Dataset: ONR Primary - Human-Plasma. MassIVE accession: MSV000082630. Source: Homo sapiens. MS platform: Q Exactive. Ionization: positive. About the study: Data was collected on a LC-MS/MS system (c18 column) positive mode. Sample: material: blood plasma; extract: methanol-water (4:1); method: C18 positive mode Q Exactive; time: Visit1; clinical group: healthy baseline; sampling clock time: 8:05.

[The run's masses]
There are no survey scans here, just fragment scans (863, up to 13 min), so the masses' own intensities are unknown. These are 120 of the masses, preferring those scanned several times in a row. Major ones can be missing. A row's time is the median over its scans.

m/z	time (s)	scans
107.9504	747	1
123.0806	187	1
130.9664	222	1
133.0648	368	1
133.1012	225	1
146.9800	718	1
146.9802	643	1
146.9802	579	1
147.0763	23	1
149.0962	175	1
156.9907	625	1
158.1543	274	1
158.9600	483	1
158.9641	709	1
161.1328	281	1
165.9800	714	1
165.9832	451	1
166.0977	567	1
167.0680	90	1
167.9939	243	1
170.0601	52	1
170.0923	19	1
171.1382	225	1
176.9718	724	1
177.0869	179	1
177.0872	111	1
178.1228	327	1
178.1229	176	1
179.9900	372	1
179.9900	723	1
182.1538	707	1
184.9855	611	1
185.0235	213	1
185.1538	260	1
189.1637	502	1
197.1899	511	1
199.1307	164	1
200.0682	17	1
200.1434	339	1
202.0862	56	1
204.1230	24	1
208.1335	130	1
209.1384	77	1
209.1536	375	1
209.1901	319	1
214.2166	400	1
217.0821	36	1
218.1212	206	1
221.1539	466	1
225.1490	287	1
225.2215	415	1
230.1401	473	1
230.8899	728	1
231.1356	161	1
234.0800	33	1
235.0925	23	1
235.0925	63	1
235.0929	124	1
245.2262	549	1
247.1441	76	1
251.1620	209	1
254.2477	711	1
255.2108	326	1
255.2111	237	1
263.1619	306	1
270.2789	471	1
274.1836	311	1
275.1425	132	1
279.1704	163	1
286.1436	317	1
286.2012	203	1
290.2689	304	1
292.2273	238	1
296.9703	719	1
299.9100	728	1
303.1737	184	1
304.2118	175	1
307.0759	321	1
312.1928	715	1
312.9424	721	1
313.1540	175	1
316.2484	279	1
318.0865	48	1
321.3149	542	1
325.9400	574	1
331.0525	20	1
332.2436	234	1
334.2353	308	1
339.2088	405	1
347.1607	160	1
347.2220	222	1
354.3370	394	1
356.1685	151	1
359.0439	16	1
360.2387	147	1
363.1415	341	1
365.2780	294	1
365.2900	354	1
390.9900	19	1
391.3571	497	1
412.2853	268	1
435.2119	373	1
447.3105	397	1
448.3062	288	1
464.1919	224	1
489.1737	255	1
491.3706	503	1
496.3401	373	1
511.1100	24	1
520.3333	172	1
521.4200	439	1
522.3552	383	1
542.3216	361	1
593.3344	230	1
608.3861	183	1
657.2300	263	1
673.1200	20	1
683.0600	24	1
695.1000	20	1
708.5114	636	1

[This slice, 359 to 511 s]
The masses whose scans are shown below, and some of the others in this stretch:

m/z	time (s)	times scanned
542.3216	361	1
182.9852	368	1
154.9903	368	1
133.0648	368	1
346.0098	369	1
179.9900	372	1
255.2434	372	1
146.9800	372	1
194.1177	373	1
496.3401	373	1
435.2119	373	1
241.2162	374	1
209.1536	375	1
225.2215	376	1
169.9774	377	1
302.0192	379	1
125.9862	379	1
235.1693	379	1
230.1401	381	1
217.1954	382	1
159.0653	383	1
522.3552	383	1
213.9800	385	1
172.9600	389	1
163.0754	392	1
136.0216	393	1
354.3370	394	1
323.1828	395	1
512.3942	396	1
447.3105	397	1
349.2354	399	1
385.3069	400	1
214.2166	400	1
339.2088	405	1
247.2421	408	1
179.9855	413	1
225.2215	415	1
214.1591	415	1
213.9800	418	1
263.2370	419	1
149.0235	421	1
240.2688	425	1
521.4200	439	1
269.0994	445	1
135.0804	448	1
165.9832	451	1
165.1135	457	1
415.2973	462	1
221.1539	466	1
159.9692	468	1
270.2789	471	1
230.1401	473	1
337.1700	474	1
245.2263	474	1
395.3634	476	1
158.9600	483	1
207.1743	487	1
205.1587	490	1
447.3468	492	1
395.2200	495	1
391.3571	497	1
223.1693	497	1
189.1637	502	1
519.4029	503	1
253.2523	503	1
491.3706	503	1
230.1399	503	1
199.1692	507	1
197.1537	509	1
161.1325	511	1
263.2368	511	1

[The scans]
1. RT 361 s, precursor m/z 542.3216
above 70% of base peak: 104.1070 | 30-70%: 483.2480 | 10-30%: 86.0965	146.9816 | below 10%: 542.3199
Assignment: Ion C26H50NNaO7P+, likely [M+Na]+ of C26H50NO7P; structure open. Estimated probability 0.96. Likely class: Glycerophospholipids.
Peak assignments:
86.0965: C5H12N+
104.1070: C5H14NO+
146.9816: C2H5NaO4P+
483.2480: C23H41NaO7P+ (loss of C3H9N)
542.3199: C26H50NNaO7P+ precursor

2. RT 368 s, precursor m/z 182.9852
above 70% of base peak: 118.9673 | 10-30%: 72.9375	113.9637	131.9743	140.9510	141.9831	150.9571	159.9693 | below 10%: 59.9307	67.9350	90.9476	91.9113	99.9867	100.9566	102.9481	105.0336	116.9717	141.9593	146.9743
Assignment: Likely inorganic or metal-containing ion. Estimated probability 0.80.

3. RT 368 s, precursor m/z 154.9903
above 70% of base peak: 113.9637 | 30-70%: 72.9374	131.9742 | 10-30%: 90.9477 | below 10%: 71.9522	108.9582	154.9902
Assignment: Likely inorganic or metal-containing ion. Estimated probability 0.80.

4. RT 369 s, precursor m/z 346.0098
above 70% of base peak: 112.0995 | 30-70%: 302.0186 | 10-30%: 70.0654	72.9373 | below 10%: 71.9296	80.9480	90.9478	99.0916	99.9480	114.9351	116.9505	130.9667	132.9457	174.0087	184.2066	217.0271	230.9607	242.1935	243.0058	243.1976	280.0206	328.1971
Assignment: Reads as iron adduct ion (FeC10H14N2O8+). Estimated probability 0.67.

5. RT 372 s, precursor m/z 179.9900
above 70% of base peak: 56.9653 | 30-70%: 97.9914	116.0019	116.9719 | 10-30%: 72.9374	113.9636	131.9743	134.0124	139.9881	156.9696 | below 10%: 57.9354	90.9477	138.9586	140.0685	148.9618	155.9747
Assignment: Likely inorganic or metal-containing ion. Estimated probability 0.80.

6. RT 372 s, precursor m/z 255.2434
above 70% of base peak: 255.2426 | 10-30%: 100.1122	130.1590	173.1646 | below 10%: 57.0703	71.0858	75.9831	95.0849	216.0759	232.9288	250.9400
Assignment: [M+H]+ of C15H30N2O, probably 1-cyclohexyl-3-octylurea, CCCCCCCCNC(=O)NC1CCCCC1. Estimated probability 0.75. Likely class: Organic carbonic acids and derivatives.
Peak assignments:
57.0703: C4H9+ from *CCCC
71.0858: C5H11+ from *CCCCC
95.0849: C7H11+
100.1122: C6H14N+ from *NC1CCCCC1
130.1590: C8H20N+ from *NCCCCCCCC
173.1646: C9H21N2O+ (loss of C6H10)
255.2426: C15H31N2O+ precursor
Structure candidates for C15H30N2O [M+H]+, most likely first:
1-cyclohexyl-3-octylurea, CCCCCCCCNC(=O)NC1CCCCC1, p=0.75
none of these, p=0.25

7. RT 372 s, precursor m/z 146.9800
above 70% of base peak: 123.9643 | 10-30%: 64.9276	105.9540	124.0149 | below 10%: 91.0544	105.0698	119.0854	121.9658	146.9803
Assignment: Likely inorganic or metal-containing ion. Estimated probability 0.80.

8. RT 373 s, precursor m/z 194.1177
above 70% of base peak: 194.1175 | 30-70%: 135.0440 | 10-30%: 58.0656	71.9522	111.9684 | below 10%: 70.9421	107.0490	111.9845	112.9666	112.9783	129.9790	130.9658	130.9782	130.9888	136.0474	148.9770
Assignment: Ion C11H16NO2+, likely [M]+ of C11H16NO2; structure open. Estimated probability 0.81.
Peak assignments:
58.0656: C3H8N+
107.0490: C7H7O+ (loss of C4H9NO)
135.0440: C8H7O2+ (loss of C3H9N)
194.1175: C11H16NO2+ precursor
Structure candidates for C11H16NO2 [M]+, most likely first:
(4-carboxyphenyl)methyl-trimethylazanium, C[N+](C)(C)Cc1ccc(C(=O)O)cc1, p=0.48
(3-carboxyphenyl)methyl-trimethylazanium, C[N+](C)(C)Cc1cccc(C(=O)O)c1, p=0.03
none of these, p=0.49

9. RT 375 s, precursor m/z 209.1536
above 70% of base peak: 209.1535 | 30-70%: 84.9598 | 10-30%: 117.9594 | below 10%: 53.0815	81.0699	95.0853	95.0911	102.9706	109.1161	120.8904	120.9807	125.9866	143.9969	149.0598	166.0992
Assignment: The ion is C13H21O2+. A better scan would help confirm this.

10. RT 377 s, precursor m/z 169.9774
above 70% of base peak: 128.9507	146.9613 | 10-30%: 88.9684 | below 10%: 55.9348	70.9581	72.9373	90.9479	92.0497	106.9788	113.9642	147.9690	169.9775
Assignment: Likely inorganic or metal-containing ion. Estimated probability 0.80.

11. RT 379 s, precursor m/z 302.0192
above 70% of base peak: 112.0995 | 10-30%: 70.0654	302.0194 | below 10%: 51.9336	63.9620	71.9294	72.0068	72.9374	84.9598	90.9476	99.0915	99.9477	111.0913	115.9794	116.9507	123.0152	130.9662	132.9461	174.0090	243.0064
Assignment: By mass alone: 99.0915 C5H11N2+, 70.0654 C4H8N+. Possible markers: 70.0654 (proline immonium).

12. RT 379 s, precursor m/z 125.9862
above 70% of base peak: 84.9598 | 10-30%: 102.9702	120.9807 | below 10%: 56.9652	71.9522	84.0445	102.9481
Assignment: Reads as calcium adduct ion (CaC3H4NO2+). Estimated probability 0.65.

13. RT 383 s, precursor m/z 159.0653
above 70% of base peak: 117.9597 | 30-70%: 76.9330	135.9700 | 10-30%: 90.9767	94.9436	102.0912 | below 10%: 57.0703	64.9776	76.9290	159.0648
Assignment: Likely inorganic or metal-containing ion. Estimated probability 0.80.

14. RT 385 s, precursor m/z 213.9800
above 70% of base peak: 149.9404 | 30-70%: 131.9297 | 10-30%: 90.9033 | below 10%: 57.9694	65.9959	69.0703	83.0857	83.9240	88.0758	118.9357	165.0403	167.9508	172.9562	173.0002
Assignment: Likely inorganic or metal-containing ion. Estimated probability 0.80.

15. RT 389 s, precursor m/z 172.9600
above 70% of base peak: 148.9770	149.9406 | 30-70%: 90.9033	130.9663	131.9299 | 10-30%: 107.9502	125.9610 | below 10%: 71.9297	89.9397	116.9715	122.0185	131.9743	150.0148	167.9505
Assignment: Likely inorganic or metal-containing ion. Estimated probability 0.80.

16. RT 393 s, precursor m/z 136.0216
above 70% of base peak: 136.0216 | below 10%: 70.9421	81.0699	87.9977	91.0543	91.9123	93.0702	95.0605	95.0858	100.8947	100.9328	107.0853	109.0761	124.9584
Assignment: Likely inorganic or metal-containing ion. A better scan would help confirm this. Estimated probability 0.78.

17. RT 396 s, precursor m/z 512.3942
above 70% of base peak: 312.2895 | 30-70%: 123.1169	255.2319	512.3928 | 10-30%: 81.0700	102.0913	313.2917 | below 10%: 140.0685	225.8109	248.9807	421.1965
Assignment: Ion C29H54NO6+, likely [M+H]+ of C29H53NO6; structure open. Estimated probability 0.76.
Peak assignments:
81.0700: C6H9+
102.0913: C5H12NO+
123.1169: C9H15+
255.2319: C16H31O2+
312.2895: C19H38NO2+
512.3928: C29H54NO6+ precursor
Structure candidates for C29H53NO6 [M+H]+, most likely first:
CCCCCCCCCCCCCC(=O)OCCN1C(C)(C)CC(OC(=O)CCC(=O)O)CC1(C)C (in silico), p=0.17
none of these, p=0.83

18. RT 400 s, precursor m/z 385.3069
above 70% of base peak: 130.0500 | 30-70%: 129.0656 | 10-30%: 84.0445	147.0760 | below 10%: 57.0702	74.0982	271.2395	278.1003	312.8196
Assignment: [M+H]+ of C21H40N2O4; probably Gln-C16:0, CCCCCCCCCCCCCCCC(=O)NC(CCC(N)=O)C(=O)O or a near isomer. Estimated probability 0.87. Likely class: Carboxylic acids and derivatives.
Peak assignments:
57.0702: C4H9+
84.0445: C4H6NO+
129.0656: C5H9N2O2+
130.0500: C5H8NO3+
147.0760: C5H11N2O3+

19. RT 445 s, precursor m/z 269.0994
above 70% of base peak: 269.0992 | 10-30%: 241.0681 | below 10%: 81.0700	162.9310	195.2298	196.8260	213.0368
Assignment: [M+H]+ of C17H16OS; a weak lead is 2,4-Diethyl-thioxanthen-9-one, CCc1cc(CC)c2sc3ccccc3c(=O)c2c1 or something close to it. Estimated probability 0.59.
Peak assignments:
81.0700: C6H9+
213.0368: C13H9OS+ (loss of C4H8)
241.0681: C15H13OS+ (loss of C2H4)
269.0992: C17H17OS+ precursor
Structure candidates for C17H16OS [M+H]+, most likely first:
2,4-Diethyl-thioxanthen-9-one, CCc1cc(CC)c2sc3ccccc3c(=O)c2c1, p=0.50
none of these, p=0.50

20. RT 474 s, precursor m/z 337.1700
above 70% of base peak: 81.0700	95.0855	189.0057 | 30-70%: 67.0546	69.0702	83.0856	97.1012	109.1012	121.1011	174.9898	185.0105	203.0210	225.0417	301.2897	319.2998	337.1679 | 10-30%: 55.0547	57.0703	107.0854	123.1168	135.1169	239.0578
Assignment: By mass alone: 135.1169 C10H15+, 123.1168 C9H15+, 121.1011 C9H13+, 109.1012 C8H13+, 107.0854 C8H11+, 97.1012 C7H13+, 95.0855 C7H11+, 83.0856 C6H11+, 81.0700 C6H9+, 69.0702 C5H9+, 67.0546 C5H7+, 57.0703 C4H9+, 55.0547 C4H7+.

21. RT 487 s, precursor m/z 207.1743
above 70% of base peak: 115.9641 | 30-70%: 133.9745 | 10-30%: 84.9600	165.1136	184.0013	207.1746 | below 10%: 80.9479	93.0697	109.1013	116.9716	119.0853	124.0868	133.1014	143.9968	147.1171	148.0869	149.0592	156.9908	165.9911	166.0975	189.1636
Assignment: Tentative composition C14H23O+. Another ion of the same compound would help confirm this. Some main peaks are unassigned, so the spectrum may be mixed.

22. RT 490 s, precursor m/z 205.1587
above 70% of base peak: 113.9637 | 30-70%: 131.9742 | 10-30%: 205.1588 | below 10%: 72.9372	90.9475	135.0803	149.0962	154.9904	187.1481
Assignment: The ion is C14H21O+. Some main peaks are unassigned, so the spectrum may be mixed.

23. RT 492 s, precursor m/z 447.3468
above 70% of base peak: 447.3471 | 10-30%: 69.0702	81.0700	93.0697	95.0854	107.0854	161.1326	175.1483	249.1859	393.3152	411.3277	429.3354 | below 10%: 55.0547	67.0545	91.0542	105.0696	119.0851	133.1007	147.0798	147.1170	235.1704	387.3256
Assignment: The ion is C28H47O4+. Estimated probability 0.97.
Peak assignments:
55.0547: C4H7+
67.0545: C5H7+
69.0702: C5H9+
81.0700: C6H9+
91.0542: C7H7+
93.0697: C7H9+
95.0854: C7H11+
105.0696: C8H9+
107.0854: C8H11+
119.0851: C9H11+
133.1007: C10H13+
147.0798: C10H11O+
147.1170: C11H15+
161.1326: C12H17+
175.1483: C13H19+
249.1859: C16H25O2+
387.3256: C26H43O2+ (loss of C2H4O2)
393.3152: C28H41O+ (loss of 3 H2O)
429.3354: C28H45O3+ (loss of H2O)
447.3471: C28H47O4+ precursor

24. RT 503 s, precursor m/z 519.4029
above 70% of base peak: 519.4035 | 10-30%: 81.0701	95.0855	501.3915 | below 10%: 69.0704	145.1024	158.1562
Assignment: Tentative composition C30H56NaO5+. Another ion of the same compound would help confirm this. Estimated probability 0.66.
Peak assignments:
69.0704: C5H9+
81.0701: C6H9+
95.0855: C7H11+
501.3915: C30H54NaO4+ (loss of H2O)
519.4035: C30H56NaO5+ precursor

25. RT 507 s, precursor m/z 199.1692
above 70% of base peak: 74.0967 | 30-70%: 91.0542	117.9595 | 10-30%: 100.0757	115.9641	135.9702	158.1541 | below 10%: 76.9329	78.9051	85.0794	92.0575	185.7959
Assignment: Ion C12H23O2+, likely [M+H]+ of C12H22O2; structure open. Some main peaks are unassigned, so the spectrum may be mixed.

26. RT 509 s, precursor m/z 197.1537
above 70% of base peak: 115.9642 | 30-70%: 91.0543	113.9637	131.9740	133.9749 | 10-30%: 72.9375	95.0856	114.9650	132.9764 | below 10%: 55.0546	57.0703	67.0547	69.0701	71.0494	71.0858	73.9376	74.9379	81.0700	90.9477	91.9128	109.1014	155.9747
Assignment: Tentative composition C12H21O2+. Some main peaks are unassigned, so the spectrum may be mixed.

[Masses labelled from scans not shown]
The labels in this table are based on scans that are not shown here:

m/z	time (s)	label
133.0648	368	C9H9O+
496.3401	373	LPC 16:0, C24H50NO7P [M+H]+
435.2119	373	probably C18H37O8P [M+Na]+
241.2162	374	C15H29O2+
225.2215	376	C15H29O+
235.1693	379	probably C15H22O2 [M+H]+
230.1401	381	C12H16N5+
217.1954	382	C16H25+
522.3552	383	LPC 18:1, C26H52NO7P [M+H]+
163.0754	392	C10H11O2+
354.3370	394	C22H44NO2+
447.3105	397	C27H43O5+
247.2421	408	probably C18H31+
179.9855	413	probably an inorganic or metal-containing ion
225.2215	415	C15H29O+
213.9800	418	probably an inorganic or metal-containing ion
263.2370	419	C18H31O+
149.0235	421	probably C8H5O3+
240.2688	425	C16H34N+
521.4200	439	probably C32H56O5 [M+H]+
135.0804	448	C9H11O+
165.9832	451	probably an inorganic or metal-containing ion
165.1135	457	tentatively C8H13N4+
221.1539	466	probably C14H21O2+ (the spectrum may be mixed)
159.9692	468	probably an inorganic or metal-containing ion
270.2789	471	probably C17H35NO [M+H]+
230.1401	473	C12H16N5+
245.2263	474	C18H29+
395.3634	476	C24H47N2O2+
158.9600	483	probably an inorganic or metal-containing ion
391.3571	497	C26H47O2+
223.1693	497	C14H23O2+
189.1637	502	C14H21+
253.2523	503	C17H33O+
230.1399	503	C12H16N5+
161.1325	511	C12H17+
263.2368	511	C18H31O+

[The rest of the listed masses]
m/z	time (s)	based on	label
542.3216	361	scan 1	probably C26H50NO7P [M+Na]+
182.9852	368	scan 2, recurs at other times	probably an inorganic or metal-containing ion (perhaps background, or a peak's tail)
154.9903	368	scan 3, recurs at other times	probably an inorganic or metal-containing ion (perhaps background, or a peak's tail)
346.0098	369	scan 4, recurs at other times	probably an iron adduct ion (perhaps background, or a peak's tail)
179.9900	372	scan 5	probably an inorganic or metal-containing ion
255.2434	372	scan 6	likely 1-cyclohexyl-3-octylurea, C15H30N2O [M+H]+
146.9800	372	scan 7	probably an inorganic or metal-containing ion
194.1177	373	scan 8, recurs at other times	probably C11H16NO2 [M]+ (perhaps background, or a peak's tail)
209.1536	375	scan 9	probably C13H21O2+
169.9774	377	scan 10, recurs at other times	probably an inorganic or metal-containing ion (perhaps background, or a peak's tail)
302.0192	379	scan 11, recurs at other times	no label (perhaps background, or a peak's tail)
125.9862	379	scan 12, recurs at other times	probably a calcium adduct ion (perhaps background, or a peak's tail)
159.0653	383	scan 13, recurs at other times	probably an inorganic or metal-containing ion (perhaps background, or a peak's tail)
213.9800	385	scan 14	probably an inorganic or metal-containing ion
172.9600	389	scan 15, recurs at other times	probably an inorganic or metal-containing ion (perhaps background, or a peak's tail)
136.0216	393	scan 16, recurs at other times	probably an inorganic or metal-containing ion (perhaps background, or a peak's tail)
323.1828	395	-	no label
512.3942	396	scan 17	probably C29H53NO6 [M+H]+
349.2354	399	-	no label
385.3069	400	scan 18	likely Gln-C16:0 or an isomer, C21H40N2O4 [M+H]+
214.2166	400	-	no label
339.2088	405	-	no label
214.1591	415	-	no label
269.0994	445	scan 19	tentatively 2,4-Diethyl-thioxanthen-9-one or an isomer, C17H16OS [M+H]+, usually a lab contaminant
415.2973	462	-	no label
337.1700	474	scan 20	no label
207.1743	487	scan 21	tentatively C14H23O+ (the spectrum may be mixed)
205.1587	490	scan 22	probably C14H21O+ (the spectrum may be mixed)
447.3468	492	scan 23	C28H47O4+
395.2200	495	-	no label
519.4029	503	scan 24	tentatively C30H56NaO5+
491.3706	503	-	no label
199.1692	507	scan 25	probably C12H22O2 [M+H]+ (the spectrum may be mixed)
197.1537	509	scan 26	tentatively C12H21O2+ (the spectrum may be mixed)